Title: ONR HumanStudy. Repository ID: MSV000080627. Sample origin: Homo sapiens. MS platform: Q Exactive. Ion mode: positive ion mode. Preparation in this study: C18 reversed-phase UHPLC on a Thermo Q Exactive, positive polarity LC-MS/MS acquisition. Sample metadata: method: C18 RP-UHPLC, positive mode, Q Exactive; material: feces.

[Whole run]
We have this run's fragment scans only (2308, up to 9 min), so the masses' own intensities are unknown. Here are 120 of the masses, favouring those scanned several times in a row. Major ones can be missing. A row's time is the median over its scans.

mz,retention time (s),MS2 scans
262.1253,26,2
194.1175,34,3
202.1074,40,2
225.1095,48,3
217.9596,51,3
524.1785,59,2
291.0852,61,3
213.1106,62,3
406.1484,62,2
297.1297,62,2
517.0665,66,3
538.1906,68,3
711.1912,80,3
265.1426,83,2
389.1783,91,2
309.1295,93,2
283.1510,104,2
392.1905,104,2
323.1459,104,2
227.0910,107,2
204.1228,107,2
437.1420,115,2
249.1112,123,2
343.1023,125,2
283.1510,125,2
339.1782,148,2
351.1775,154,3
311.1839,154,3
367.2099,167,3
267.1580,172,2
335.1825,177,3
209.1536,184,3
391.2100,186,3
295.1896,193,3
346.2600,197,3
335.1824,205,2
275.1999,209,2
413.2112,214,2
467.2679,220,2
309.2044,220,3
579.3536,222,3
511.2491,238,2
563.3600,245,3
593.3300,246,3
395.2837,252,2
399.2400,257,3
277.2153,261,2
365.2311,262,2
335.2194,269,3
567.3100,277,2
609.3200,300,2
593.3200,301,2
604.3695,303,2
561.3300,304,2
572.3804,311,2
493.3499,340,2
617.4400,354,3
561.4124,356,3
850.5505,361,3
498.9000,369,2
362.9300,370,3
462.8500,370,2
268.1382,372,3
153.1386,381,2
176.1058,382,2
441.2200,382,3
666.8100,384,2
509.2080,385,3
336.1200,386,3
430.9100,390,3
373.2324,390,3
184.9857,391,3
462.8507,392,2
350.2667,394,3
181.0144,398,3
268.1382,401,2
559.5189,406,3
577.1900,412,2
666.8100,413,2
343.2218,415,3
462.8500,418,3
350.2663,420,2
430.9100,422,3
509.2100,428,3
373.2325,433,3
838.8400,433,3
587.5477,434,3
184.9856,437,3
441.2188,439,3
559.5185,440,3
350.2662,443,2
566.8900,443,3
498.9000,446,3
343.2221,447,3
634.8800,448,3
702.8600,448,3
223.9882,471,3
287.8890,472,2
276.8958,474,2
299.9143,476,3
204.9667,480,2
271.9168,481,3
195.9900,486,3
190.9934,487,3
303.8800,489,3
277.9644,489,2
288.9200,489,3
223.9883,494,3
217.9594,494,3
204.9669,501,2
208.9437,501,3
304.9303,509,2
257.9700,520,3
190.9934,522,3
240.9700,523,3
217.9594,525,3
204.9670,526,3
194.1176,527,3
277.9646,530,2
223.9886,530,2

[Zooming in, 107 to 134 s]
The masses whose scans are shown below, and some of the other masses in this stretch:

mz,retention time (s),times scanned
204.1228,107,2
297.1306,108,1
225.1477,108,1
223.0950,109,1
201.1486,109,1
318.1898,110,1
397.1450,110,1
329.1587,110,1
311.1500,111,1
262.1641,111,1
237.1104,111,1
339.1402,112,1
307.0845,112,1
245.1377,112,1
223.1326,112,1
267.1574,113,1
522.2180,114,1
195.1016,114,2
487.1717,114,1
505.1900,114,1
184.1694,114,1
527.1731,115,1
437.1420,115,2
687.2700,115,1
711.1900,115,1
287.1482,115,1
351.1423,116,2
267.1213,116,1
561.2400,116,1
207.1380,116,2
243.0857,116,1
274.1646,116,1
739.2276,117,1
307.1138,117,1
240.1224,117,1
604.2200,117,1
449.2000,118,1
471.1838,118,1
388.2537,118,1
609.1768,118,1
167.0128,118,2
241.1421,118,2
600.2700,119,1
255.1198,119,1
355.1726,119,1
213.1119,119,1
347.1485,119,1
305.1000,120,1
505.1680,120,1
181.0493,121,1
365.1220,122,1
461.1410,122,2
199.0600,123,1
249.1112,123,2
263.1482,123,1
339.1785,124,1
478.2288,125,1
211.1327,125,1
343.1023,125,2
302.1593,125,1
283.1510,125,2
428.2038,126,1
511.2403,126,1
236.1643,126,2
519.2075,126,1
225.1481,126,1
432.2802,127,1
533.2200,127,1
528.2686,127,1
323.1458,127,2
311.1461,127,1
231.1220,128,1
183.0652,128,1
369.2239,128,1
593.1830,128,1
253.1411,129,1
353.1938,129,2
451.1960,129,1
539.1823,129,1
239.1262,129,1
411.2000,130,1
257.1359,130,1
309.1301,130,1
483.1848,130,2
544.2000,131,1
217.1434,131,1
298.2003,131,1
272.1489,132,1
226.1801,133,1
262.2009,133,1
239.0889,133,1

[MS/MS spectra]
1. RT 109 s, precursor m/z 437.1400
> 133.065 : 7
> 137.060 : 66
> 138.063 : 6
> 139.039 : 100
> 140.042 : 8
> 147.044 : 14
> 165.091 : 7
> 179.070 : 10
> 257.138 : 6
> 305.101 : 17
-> C21H25O10+; most likely C21H24O10 as [M+H]+. No structure assigned. Likely class: Flavonoids.
Annotated peaks: 305.101: C16H17O6+; 257.138: C13H21O5+; 179.070: C10H11O3+; 165.091: C10H13O2+; 147.044: C9H7O2+; 139.039: C7H7O3+; 137.060: C8H9O2+; 133.065: C9H9O+

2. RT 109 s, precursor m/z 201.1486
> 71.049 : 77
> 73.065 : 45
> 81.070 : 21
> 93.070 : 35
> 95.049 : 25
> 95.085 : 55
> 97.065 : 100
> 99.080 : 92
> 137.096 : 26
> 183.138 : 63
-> Composition C11H21O3+; not identified further.
Annotated peaks: 183.138: C11H19O2+; 137.096: C9H13O+; 99.080: C6H11O+; 97.065: C6H9O+; 95.085: C7H11+; 95.049: C6H7O+; 93.070: C7H9+; 81.070: C6H9+; 73.065: C4H9O+; 71.049: C4H7O+

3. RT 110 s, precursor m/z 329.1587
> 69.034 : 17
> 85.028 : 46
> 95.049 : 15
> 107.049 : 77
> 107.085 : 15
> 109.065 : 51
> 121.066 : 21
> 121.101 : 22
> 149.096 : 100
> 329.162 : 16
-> C16H25O7+; most likely C16H24O7 as [M+H]+. No structure assigned.
Annotated peaks: 329.162: C16H25O7+ precursor; 149.096: C10H13O+; 121.101: C9H13+; 109.065: C7H9O+; 107.085: C8H11+; 107.049: C7H7O+; 95.049: C6H7O+; 85.028: C4H5O2+; 69.034: C4H5O+

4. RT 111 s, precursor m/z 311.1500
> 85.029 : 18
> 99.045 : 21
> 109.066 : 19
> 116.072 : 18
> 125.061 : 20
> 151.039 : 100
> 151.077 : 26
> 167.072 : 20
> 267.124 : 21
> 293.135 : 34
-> Fragments with one fitting formula: 116.072 C5H10NO2+, 109.066 C7H9O+, 99.045 C5H7O2+, 85.029 C4H5O2+.

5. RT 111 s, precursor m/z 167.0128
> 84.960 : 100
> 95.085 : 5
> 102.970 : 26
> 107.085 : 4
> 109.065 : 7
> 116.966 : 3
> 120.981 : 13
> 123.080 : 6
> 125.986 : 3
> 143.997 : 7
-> Reads as inorganic or metal-containing ion.

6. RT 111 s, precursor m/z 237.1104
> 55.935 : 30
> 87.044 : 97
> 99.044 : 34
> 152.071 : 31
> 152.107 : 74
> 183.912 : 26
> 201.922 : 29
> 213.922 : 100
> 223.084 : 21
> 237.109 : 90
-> Fragments with one fitting formula: 87.044 C4H7O2+.

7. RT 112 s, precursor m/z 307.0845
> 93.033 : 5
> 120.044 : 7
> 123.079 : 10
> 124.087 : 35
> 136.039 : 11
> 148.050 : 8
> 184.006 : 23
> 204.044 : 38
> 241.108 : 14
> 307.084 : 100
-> Likely Cc1cc(C)nc(NS(=O)(=O)c2ccc(NC=O)cc2)n1 (C13H14N4O3S, [M+H]+).
Structure candidates for C13H14N4O3S [M+H]+, most likely first: Cc1cc(C)nc(NS(=O)(=O)c2ccc(NC=O)cc2)n1 (0.73); none of these (0.27)
Annotated peaks: 307.084: C13H15N4O3S+ precursor; 241.108: C13H13N4O+; 204.044: C6H10N3O3S+; 184.006: C7H6NO3S+ (piece *S(=O)(=O)c1ccc(NC=O)cc1); 148.050: C7H6N3O+; 136.039: C7H6NO2+; 124.087: C6H10N3+ (piece *Nc1nc(C)cc(C)n1); 120.044: C7H6NO+ (piece *c1ccc(NC=O)cc1); 93.033: C6H5O+

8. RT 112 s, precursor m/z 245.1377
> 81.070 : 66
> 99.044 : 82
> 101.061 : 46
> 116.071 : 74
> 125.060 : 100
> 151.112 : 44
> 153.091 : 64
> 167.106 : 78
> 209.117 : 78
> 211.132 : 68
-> Best ion formula, uncertain: C12H21O5+.
Annotated peaks: 209.117: C12H17O3+; 167.106: C10H15O2+; 153.091: C9H13O2+; 151.112: C10H15O+; 125.060: C7H9O2+; 101.061: C5H9O2+; 99.044: C5H7O2+; 81.070: C6H9+

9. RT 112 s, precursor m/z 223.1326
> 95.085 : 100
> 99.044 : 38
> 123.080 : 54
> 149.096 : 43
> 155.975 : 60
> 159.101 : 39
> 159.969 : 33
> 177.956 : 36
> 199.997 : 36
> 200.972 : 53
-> Composition C13H19O3+; not identified further.
Structure candidates for C13H18O3 [M+H]+, most likely first: COC(=O)C12CCCCC1=CC(=O)CC2C (0.06); C=C1CCCC2(C)CCC(=O)C12C(=O)OC (0.04); none of these (0.90)
Annotated peaks: 159.101: C8H15O3+; 149.096: C10H13O+; 99.044: C5H7O2+; 95.085: C7H11+

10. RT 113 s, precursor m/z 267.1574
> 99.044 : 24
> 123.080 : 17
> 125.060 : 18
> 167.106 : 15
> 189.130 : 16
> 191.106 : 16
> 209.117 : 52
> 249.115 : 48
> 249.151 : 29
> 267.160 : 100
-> Best ion formula, uncertain: C15H23O4+. A better scan would help confirm this.
Annotated peaks: 267.160: C15H23O4+ precursor; 209.117: C12H17O3+; 191.106: C12H15O2+; 167.106: C10H15O2+; 125.060: C7H9O2+; 99.044: C5H7O2+

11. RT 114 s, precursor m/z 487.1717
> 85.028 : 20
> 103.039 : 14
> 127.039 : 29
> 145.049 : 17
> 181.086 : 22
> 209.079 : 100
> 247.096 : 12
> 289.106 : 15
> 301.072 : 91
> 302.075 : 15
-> Fragments with one fitting formula: 103.039 C4H7O3+, 85.028 C4H5O2+.

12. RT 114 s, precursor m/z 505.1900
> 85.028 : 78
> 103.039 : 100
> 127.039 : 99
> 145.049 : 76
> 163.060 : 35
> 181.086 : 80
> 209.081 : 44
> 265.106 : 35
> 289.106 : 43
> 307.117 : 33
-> C22H33O13+; most likely C22H32O13 as [M+H]+. No structure assigned.
Annotated peaks: 307.117: C16H19O6+; 265.106: C14H17O5+; 209.081: C11H13O4+; 181.086: C10H13O3+; 163.060: C6H11O5+; 145.049: C6H9O4+; 127.039: C6H7O3+; 103.039: C4H7O3+; 85.028: C4H5O2+

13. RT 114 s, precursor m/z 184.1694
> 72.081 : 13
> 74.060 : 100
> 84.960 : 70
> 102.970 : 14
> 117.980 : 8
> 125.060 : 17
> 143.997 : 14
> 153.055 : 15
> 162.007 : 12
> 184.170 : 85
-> C11H22NO+; most likely C11H21NO as [M+H]+. No structure assigned.

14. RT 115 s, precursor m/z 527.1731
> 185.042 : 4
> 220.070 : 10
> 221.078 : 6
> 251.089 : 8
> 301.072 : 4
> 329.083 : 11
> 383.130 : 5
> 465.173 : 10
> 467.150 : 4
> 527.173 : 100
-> Appears at about the same time as scan 12, and together they fit one molecule, C22H32O13, as [M+H]+ there and [M+Na]+ here. The ion is then C22H32NaO13+.
Structure candidates for C22H32O13 [M+Na]+, most likely first: COc1cc(CCO)cc(OC)c1OC1OC(COC(=O)CC(C)(O)CC(=O)O)C(O)C(O)C1O (in silico) (0.10); COc1cc(CC(O)CO)ccc1OC1OC(COC(=O)CC(C)(O)CC(=O)O)C(O)C(O)C1O (in silico) (0.04); none of these (0.86)
Annotated peaks: 527.173: C22H32NaO13+ precursor; 467.150: C20H28NaO11+; 465.173: C21H30NaO10+; 383.130: C16H24NaO9+; 329.083: C12H18NaO9+; 251.089: C11H16NaO5+; 221.078: C10H14NaO4+; 220.070: C10H13NaO4+•; 185.042: C6H10NaO5+

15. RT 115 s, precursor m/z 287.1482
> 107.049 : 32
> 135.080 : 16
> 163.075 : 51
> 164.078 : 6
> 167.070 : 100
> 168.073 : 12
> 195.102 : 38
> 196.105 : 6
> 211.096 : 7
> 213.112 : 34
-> C14H23O6+; most likely C14H22O6 as [M+H]+. No structure assigned.
Structure candidates for C14H22O6 [M+H]+, most likely first: COc1cc(CCCO)cc(OC)c1OC(CO)CO (0.14); none of these (0.86)
Annotated peaks: 213.112: C11H17O4+; 211.096: C11H15O4+; 195.102: C11H15O3+; 167.070: C9H11O3+; 135.080: C9H11O+; 107.049: C7H7O+

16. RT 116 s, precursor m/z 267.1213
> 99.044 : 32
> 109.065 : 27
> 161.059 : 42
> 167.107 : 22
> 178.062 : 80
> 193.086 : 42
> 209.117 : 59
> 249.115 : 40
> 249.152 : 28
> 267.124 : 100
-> Formula candidates: C14H19O5+ 0.18.

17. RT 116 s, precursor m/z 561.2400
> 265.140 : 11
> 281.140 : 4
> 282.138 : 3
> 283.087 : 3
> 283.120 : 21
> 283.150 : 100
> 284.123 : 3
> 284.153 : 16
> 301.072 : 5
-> Best formula C32H33FN2O6 as [M+H]+; not identified further.
Annotated peaks: 301.072: C16H13O6+; 283.150: C19H20FO+

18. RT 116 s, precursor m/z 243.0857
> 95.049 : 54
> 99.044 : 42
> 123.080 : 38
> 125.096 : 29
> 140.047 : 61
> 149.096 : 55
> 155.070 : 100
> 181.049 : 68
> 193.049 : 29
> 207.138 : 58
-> Tentatively 2,3-dihydroxy-1-(4-hydroxy-3,5-dimethoxyphenyl)propan-1-one, COc1cc(C(=O)C(O)CO)cc(OC)c1O (C11H14O6, [M+H]+).
Structure candidates for C11H14O6 [M+H]+, most likely first: 2,3-dihydroxy-1-(4-hydroxy-3,5-dimethoxyphenyl)propan-1-one, COc1cc(C(=O)C(O)CO)cc(OC)c1O (0.57); methyl 2-hydroxy-2-(4-hydroxy-3,5-dimethoxyphenyl)acetate, COC(=O)C(O)c1cc(OC)c(O)c(OC)c1 (0.03); none of these (0.40)
Annotated peaks: 193.049: C10H9O4+; 181.049: C9H9O4+; 155.070: C8H11O3+; 140.047: C7H8O3+•; 99.044: C5H7O2+; 95.049: C6H7O+

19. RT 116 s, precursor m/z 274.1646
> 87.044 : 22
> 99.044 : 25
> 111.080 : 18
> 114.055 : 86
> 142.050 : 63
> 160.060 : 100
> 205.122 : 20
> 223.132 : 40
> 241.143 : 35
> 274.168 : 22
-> C13H24NO5+; most likely C13H23NO5 as [M+H]+. No structure assigned. Likely class: Carboxylic acids and derivatives.
Annotated peaks: 160.060: C6H10NO4+; 142.050: C6H8NO3+; 114.055: C5H8NO2+; 111.080: C7H11O+; 99.044: C5H7O2+; 87.044: C4H7O2+

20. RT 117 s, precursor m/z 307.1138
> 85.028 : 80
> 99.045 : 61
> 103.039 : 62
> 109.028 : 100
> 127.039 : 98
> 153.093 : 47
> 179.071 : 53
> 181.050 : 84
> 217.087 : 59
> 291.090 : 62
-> Fragments with one fitting formula: 103.039 C4H7O3+, 99.045 C5H7O2+, 85.028 C4H5O2+.

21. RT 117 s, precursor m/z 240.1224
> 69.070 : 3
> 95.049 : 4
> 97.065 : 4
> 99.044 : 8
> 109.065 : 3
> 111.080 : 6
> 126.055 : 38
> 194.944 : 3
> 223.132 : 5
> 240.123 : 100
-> C12H18NO4+; most likely C12H17NO4 as [M+H]+. No structure assigned.
Annotated peaks: 240.123: C12H18NO4+ precursor; 126.055: C6H8NO2+; 111.080: C7H11O+; 109.065: C7H9O+; 99.044: C5H7O2+; 97.065: C6H9O+; 95.049: C6H7O+; 69.070: C5H9+

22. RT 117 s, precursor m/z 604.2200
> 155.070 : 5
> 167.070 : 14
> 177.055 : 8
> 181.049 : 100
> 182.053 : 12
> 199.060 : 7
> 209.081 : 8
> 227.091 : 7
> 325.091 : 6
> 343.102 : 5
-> C26H38NO15+; most likely C26H34O15 as [M+NH4]+. No structure assigned.
Structure candidates for C26H34O15 [M+NH4]+, most likely first: COc1cc(C(=O)OCC2OC(OC(CO)C(O)c3cc(OC)c(O)c(OC)c3)C(O)C(O)C2O)cc(OC)c1O (0.45); COc1cc(C(=O)OCC2OC(Oc3c(OC)cc(C(O)C(O)CO)cc3OC)C(O)C(O)C2O)cc(OC)c1O (in silico) (0.10); none of these (0.45)
Annotated peaks: 343.102: C15H19O9+; 325.091: C15H17O8+; 227.091: C11H15O5+; 209.081: C11H13O4+; 199.060: C9H11O5+; 181.049: C9H9O4+; 177.055: C10H9O3+; 167.070: C9H11O3+; 155.070: C8H11O3+

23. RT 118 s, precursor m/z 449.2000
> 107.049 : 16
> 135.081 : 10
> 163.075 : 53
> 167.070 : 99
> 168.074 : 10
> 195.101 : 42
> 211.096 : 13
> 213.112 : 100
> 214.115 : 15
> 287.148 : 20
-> C20H33O11+; most likely C20H32O11 as [M+H]+. No structure assigned.
Structure candidates for C20H32O11 [M+H]+, most likely first: COc1cc(CCCO)cc(OC)c1OC(CO)COC1OC(CO)C(O)C(O)C1O (in silico) (0.08); COc1cc(OC(CO)COC2OC(CO)C(O)C(O)C2O)c(OC)cc1CCCO (0.04); none of these (0.88)
Annotated peaks: 287.148: C14H23O6+; 213.112: C11H17O4+; 211.096: C11H15O4+; 195.101: C11H15O3+; 167.070: C9H11O3+; 163.075: C10H11O2+; 135.081: C9H11O+; 107.049: C7H7O+

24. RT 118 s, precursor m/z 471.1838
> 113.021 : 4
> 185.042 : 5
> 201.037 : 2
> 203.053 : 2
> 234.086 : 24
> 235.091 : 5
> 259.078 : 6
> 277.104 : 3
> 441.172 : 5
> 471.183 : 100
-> Elutes with scan 23, and the two masses fit one molecule, C20H32O11, as [M+H]+ there and [M+Na]+ here. So this ion is probably C20H32NaO11+.
Structure candidates for C20H32O11 [M+Na]+, most likely first: COc1cc(CCCO)cc(OC)c1OC(CO)COC1OC(CO)C(O)C(O)C1O (in silico) (0.19); COc1cc(OC(CO)COC2OC(CO)C(O)C(O)C2O)c(OC)cc1CCCO (0.13); none of these (0.68)
Annotated peaks: 471.183: C20H32NaO11+ precursor; 441.172: C19H30NaO10+; 277.104: C13H18NaO5+; 259.078: C9H16NaO7+; 234.086: C11H15NaO4+•; 203.053: C6H12NaO6+; 201.037: C6H10NaO6+; 185.042: C6H10NaO5+; 113.021: C3H6NaO3+

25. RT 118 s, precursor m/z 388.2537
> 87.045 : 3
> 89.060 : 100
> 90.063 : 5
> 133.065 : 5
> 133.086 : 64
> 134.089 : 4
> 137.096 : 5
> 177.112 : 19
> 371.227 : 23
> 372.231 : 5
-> Likely Octaethylene glycol, OCCOCCOCCOCCOCCOCCOCCOCCO (C16H34O9, [M+NH4]+).
Structure candidates for C16H34O9 [M+NH4]+, most likely first: Octaethylene glycol, OCCOCCOCCOCCOCCOCCOCCOCCO (0.89); none of these (0.11)
Annotated peaks: 371.227: C16H35O9+; 177.112: C8H17O4+ (piece *CCOCCOCCOCCO); 137.096: C9H13O+; 133.086: C6H13O3+ (piece *CCOCCOCCO); 133.065: C9H9O+; 89.060: C4H9O2+ (piece *CCOCCO)

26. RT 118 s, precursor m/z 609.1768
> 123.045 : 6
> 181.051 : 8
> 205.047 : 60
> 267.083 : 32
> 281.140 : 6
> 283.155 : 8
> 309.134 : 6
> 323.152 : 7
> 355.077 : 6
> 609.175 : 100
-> Comes out with scan 22, and the two masses fit one molecule, C26H34O15, as [M+NH4]+ there and [M+Na]+ here. That would make the ion C26H34NaO15+.
Annotated peaks: 609.175: C26H34NaO15+ precursor; 355.077: C17H16NaO7+; 309.134: C16H21O6+; 283.155: C15H23O5+; 281.140: C15H21O5+; 267.083: C11H16NaO6+; 205.047: C9H10NaO4+

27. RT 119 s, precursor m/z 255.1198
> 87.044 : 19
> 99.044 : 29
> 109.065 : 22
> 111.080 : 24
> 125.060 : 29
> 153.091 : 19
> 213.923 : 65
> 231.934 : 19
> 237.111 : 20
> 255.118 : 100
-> Best ion formula, uncertain: C11H20NaO5+. This spectrum alone may not be enough to confirm it.
Annotated peaks: 255.118: C11H20NaO5+ precursor; 237.111: C11H18NaO4+; 153.091: C9H13O2+; 125.060: C7H9O2+; 111.080: C7H11O+; 109.065: C7H9O+; 99.044: C5H7O2+; 87.044: C4H7O2+

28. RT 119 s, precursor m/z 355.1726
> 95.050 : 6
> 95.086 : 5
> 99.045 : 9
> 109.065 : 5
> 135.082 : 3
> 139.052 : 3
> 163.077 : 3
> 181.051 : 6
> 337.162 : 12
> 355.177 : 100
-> Mass differences fit H2O to 337.162. Fragments with one fitting formula: 99.045 C5H7O2+, 95.086 C7H11+, 95.050 C6H7O+.

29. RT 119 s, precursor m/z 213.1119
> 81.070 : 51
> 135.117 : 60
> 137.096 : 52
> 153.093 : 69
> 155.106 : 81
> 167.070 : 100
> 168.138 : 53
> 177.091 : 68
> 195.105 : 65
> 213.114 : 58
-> Mass differences fit 2 H2O to 177.091, C2H6O to 167.070, C5H8O4 to 81.070. Fragments with one fitting formula: 135.117 C10H15+, 81.070 C6H9+.

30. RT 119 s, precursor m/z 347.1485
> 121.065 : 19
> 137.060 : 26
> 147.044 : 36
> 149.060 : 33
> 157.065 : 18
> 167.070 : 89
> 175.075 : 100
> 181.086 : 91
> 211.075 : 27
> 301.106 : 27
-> C19H23O6+; most likely C19H22O6 as [M+H]+. No structure assigned.
Annotated peaks: 301.106: C17H17O5+; 211.075: C14H11O2+; 181.086: C10H13O3+; 175.075: C11H11O2+; 167.070: C9H11O3+; 157.065: C11H9O+; 149.060: C9H9O2+; 147.044: C9H7O2+; 137.060: C8H9O2+; 121.065: C8H9O+

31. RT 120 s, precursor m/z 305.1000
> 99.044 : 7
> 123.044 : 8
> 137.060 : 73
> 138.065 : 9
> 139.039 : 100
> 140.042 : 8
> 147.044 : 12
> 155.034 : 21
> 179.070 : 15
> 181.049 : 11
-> Composition C16H17O6+; not identified further. Likely class: Flavonoids.
Annotated peaks: 181.049: C9H9O4+; 179.070: C10H11O3+; 155.034: C7H7O4+; 147.044: C9H7O2+; 139.039: C7H7O3+; 137.060: C8H9O2+; 123.044: C7H7O2+; 99.044: C5H7O2+

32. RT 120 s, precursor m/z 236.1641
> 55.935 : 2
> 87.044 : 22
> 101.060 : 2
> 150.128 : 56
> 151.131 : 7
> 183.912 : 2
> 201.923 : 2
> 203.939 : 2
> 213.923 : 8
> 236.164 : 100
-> Composition C14H22NO2+; not identified further.
Annotated peaks: 236.164: C14H22NO2+ precursor; 150.128: C10H16N+; 87.044: C4H7O2+

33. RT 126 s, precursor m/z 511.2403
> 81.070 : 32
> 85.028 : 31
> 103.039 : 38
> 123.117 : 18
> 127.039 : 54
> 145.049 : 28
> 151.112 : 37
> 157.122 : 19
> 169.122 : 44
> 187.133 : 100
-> Best ion formula, uncertain: C22H39O13+.
Annotated peaks: 187.133: C10H19O3+; 169.122: C10H17O2+; 157.122: C9H17O2+; 151.112: C10H15O+; 145.049: C6H9O4+; 127.039: C6H7O3+; 123.117: C9H15+; 103.039: C4H7O3+; 85.028: C4H5O2+; 81.070: C6H9+

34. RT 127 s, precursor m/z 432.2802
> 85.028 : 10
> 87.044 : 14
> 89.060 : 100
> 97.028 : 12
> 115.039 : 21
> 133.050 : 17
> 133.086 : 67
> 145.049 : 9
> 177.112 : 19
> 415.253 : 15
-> Likely Nonaethylene glycol, OCCOCCOCCOCCOCCOCCOCCOCCOCCO (C18H38O10, [M+NH4]+). Likely class: Organooxygen compounds.
Structure candidates for C18H38O10 [M+NH4]+, most likely first: Nonaethylene glycol, OCCOCCOCCOCCOCCOCCOCCOCCOCCO (0.84); none of these (0.16)
Annotated peaks: 415.253: C18H39O10+; 177.112: C8H17O4+ (piece *CCOCCOCCOCCO); 145.049: C6H9O4+; 133.086: C6H13O3+ (piece *CCOCCOCCO); 133.050: C5H9O4+; 115.039: C5H7O3+; 97.028: C5H5O2+; 89.060: C4H9O2+ (piece *CCOCCO); 87.044: C4H7O2+; 85.028: C4H5O2+

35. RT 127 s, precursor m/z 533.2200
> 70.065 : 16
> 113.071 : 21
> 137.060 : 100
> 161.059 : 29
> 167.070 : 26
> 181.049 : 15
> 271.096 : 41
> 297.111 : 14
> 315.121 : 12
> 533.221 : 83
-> Fragments with one fitting formula: 113.071 C5H9N2O+, 70.065 C4H8N+. Commonly read as 70.065 (proline immonium), though other structures fit.

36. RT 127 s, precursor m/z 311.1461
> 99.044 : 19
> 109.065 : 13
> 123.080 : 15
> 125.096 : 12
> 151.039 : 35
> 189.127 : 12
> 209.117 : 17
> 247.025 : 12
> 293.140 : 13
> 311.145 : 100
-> C14H24NaO6+; most likely C14H24O6 as [M+Na]+. No structure assigned. A better scan would help confirm this.
Annotated peaks: 311.145: C14H24NaO6+ precursor; 209.117: C12H17O3+; 189.127: C13H17O+; 151.039: C8H7O3+; 109.065: C7H9O+; 99.044: C5H7O2+

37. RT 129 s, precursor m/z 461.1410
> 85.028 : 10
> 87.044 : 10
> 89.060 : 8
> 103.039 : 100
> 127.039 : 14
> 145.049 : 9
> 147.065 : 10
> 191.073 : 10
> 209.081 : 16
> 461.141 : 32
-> Fragments with one fitting formula: 103.039 C4H7O3+, 89.060 C4H9O2+, 87.044 C4H7O2+, 85.028 C4H5O2+. Formula candidates: C18H25N2O12+ 0.12.

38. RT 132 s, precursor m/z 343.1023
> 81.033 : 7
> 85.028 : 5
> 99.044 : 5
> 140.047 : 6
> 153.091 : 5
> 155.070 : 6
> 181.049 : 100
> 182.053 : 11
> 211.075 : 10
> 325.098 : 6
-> [M+H-H2O]+ of C15H20O10; a weak lead is COc1cc(C(=O)OCC2OC(O)C(O)C(O)C2O)cc(OC)c1O or something close to it.
Structure candidates for C15H20O10 [M+H-H2O]+, most likely first: COc1cc(C(=O)OCC2OC(O)C(O)C(O)C2O)cc(OC)c1O (0.23); Benzoic acid + 1O, 2MeO, O-Hex, COc1cc(C(=O)OC2OC(CO)C(O)C(O)C2O)cc(OC)c1O (0.06); none of these (0.71)
Annotated peaks: 211.075: C14H11O2+; 181.049: C9H9O4+; 155.070: C8H11O3+; 153.091: C9H13O2+; 99.044: C5H7O2+; 85.028: C4H5O2+; 81.033: C5H5O+

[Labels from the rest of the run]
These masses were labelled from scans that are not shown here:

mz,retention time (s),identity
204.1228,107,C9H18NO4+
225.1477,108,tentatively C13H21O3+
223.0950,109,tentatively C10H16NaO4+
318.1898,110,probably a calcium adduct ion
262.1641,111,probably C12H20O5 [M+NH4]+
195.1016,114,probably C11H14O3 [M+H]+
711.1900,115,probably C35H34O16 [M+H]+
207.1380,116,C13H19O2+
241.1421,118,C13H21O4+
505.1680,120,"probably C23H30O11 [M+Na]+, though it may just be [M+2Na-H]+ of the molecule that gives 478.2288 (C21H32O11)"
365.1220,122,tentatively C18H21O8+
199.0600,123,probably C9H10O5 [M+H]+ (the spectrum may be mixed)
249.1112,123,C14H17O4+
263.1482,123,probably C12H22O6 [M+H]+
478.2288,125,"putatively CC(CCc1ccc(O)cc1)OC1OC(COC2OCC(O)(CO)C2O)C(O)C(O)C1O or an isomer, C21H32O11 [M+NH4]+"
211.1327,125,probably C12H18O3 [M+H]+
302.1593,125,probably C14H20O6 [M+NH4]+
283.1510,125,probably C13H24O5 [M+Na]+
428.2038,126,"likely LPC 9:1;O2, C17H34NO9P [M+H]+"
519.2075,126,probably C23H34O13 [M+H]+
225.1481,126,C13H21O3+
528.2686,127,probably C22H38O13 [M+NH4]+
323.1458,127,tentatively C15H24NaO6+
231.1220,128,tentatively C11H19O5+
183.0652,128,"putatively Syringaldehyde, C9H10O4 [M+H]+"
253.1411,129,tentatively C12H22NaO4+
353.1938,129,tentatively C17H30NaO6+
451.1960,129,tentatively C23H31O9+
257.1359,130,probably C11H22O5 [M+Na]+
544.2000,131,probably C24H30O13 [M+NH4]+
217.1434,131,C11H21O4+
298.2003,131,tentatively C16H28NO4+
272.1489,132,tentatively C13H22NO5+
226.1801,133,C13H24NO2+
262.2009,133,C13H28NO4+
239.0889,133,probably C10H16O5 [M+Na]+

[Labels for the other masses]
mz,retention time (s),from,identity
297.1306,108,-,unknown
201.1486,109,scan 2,C11H21O3+
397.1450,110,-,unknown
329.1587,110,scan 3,probably C16H24O7 [M+H]+
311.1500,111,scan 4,unknown
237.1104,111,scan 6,unknown
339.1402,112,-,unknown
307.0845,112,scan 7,"likely Cc1cc(C)nc(NS(=O)(=O)c2ccc(NC=O)cc2)n1, C13H14N4O3S [M+H]+"
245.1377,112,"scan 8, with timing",probably [M+H]+ of the molecule that gives 262.1641 (C12H20O5)
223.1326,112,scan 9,C13H19O3+
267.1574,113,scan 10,tentatively C15H23O4+
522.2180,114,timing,probably [M+NH4]+ of the molecule that gives 505.1900 (C22H32O13)
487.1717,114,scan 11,unknown
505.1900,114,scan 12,probably C22H32O13 [M+H]+
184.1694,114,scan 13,probably C11H21NO [M+H]+
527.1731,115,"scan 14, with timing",probably [M+Na]+ of the molecule that gives 505.1900 (C22H32O13)
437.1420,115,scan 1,probably C21H24O10 [M+H]+
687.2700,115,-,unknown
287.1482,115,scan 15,probably C14H22O6 [M+H]+
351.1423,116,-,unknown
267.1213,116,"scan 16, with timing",probably [M+Na]+ of the molecule that gives 262.1641 (C12H20O5)
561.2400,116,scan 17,probably C32H33FN2O6 [M+H]+
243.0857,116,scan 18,"tentatively 2,3-dihydroxy-1-(4-hydroxy-3,5-dimethoxyphenyl)propan-1-one, C11H14O6 [M+H]+"
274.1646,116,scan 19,probably C13H23NO5 [M+H]+
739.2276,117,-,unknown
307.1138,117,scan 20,unknown
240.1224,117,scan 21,probably C12H17NO4 [M+H]+
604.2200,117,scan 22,probably C26H34O15 [M+NH4]+
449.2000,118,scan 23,probably C20H32O11 [M+H]+
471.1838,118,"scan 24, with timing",probably [M+Na]+ of the molecule that gives 449.2000 (C20H32O11)
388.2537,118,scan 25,"likely Octaethylene glycol, C16H34O9 [M+NH4]+, usually a lab contaminant"
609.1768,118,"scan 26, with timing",probably [M+Na]+ of the molecule that gives 604.2200 (C26H34O15)
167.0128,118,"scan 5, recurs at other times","probably an inorganic or metal-containing ion (perhaps background, or a peak's tail)"
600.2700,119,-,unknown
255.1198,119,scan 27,tentatively C11H20NaO5+
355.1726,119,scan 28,unknown
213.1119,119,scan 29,unknown
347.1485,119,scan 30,probably C19H22O6 [M+H]+
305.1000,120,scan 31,C16H17O6+
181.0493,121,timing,probably [M+H-H2O]+ of the molecule that gives 199.0600 (C9H10O5)
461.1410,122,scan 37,unknown
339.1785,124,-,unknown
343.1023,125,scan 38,"tentatively COc1cc(C(=O)OCC2OC(O)C(O)C(O)C2O)cc(OC)c1O or an isomer, C15H20O10 [M+H-H2O]+"
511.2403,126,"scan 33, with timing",probably [M+H]+ of the molecule that gives 528.2686 (C22H38O13)
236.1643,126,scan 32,C14H22NO2+
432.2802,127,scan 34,"likely Nonaethylene glycol, C18H38O10 [M+NH4]+, usually a lab contaminant"
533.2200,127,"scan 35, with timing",probably [M+Na]+ of the molecule that gives 528.2686 (C22H38O13)
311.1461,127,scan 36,probably C14H24O6 [M+Na]+
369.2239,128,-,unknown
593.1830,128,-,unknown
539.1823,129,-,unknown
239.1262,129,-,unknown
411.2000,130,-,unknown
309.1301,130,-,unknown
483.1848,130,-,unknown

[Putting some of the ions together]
- At 111 s, 3 masses probably come from one molecule, C12H20O5: 262.1641 [M+NH4]+, 245.1377 [M+H]+ and 267.1213 [M+Na]+.
- At 114 s, 3 masses probably come from one molecule, C22H32O13: 505.1900 [M+H]+, 527.1731 [M+Na]+ and 522.2180 [M+NH4]+.
- At 117 s, 2 masses probably come from one molecule, C26H34O15: 604.2200 [M+NH4]+ and 609.1768 [M+Na]+.
- At 118 s, 2 masses probably come from one molecule, C20H32O11: 449.2000 [M+H]+ and 471.1838 [M+Na]+.
- At 123 s, 2 masses probably come from one molecule, C9H10O5: 199.0600 [M+H]+ and 181.0493 [M+H-H2O]+.
- At 127 s, 3 masses probably come from one molecule, C22H38O13: 528.2686 [M+NH4]+, 511.2403 [M+H]+ and 533.2200 [M+Na]+.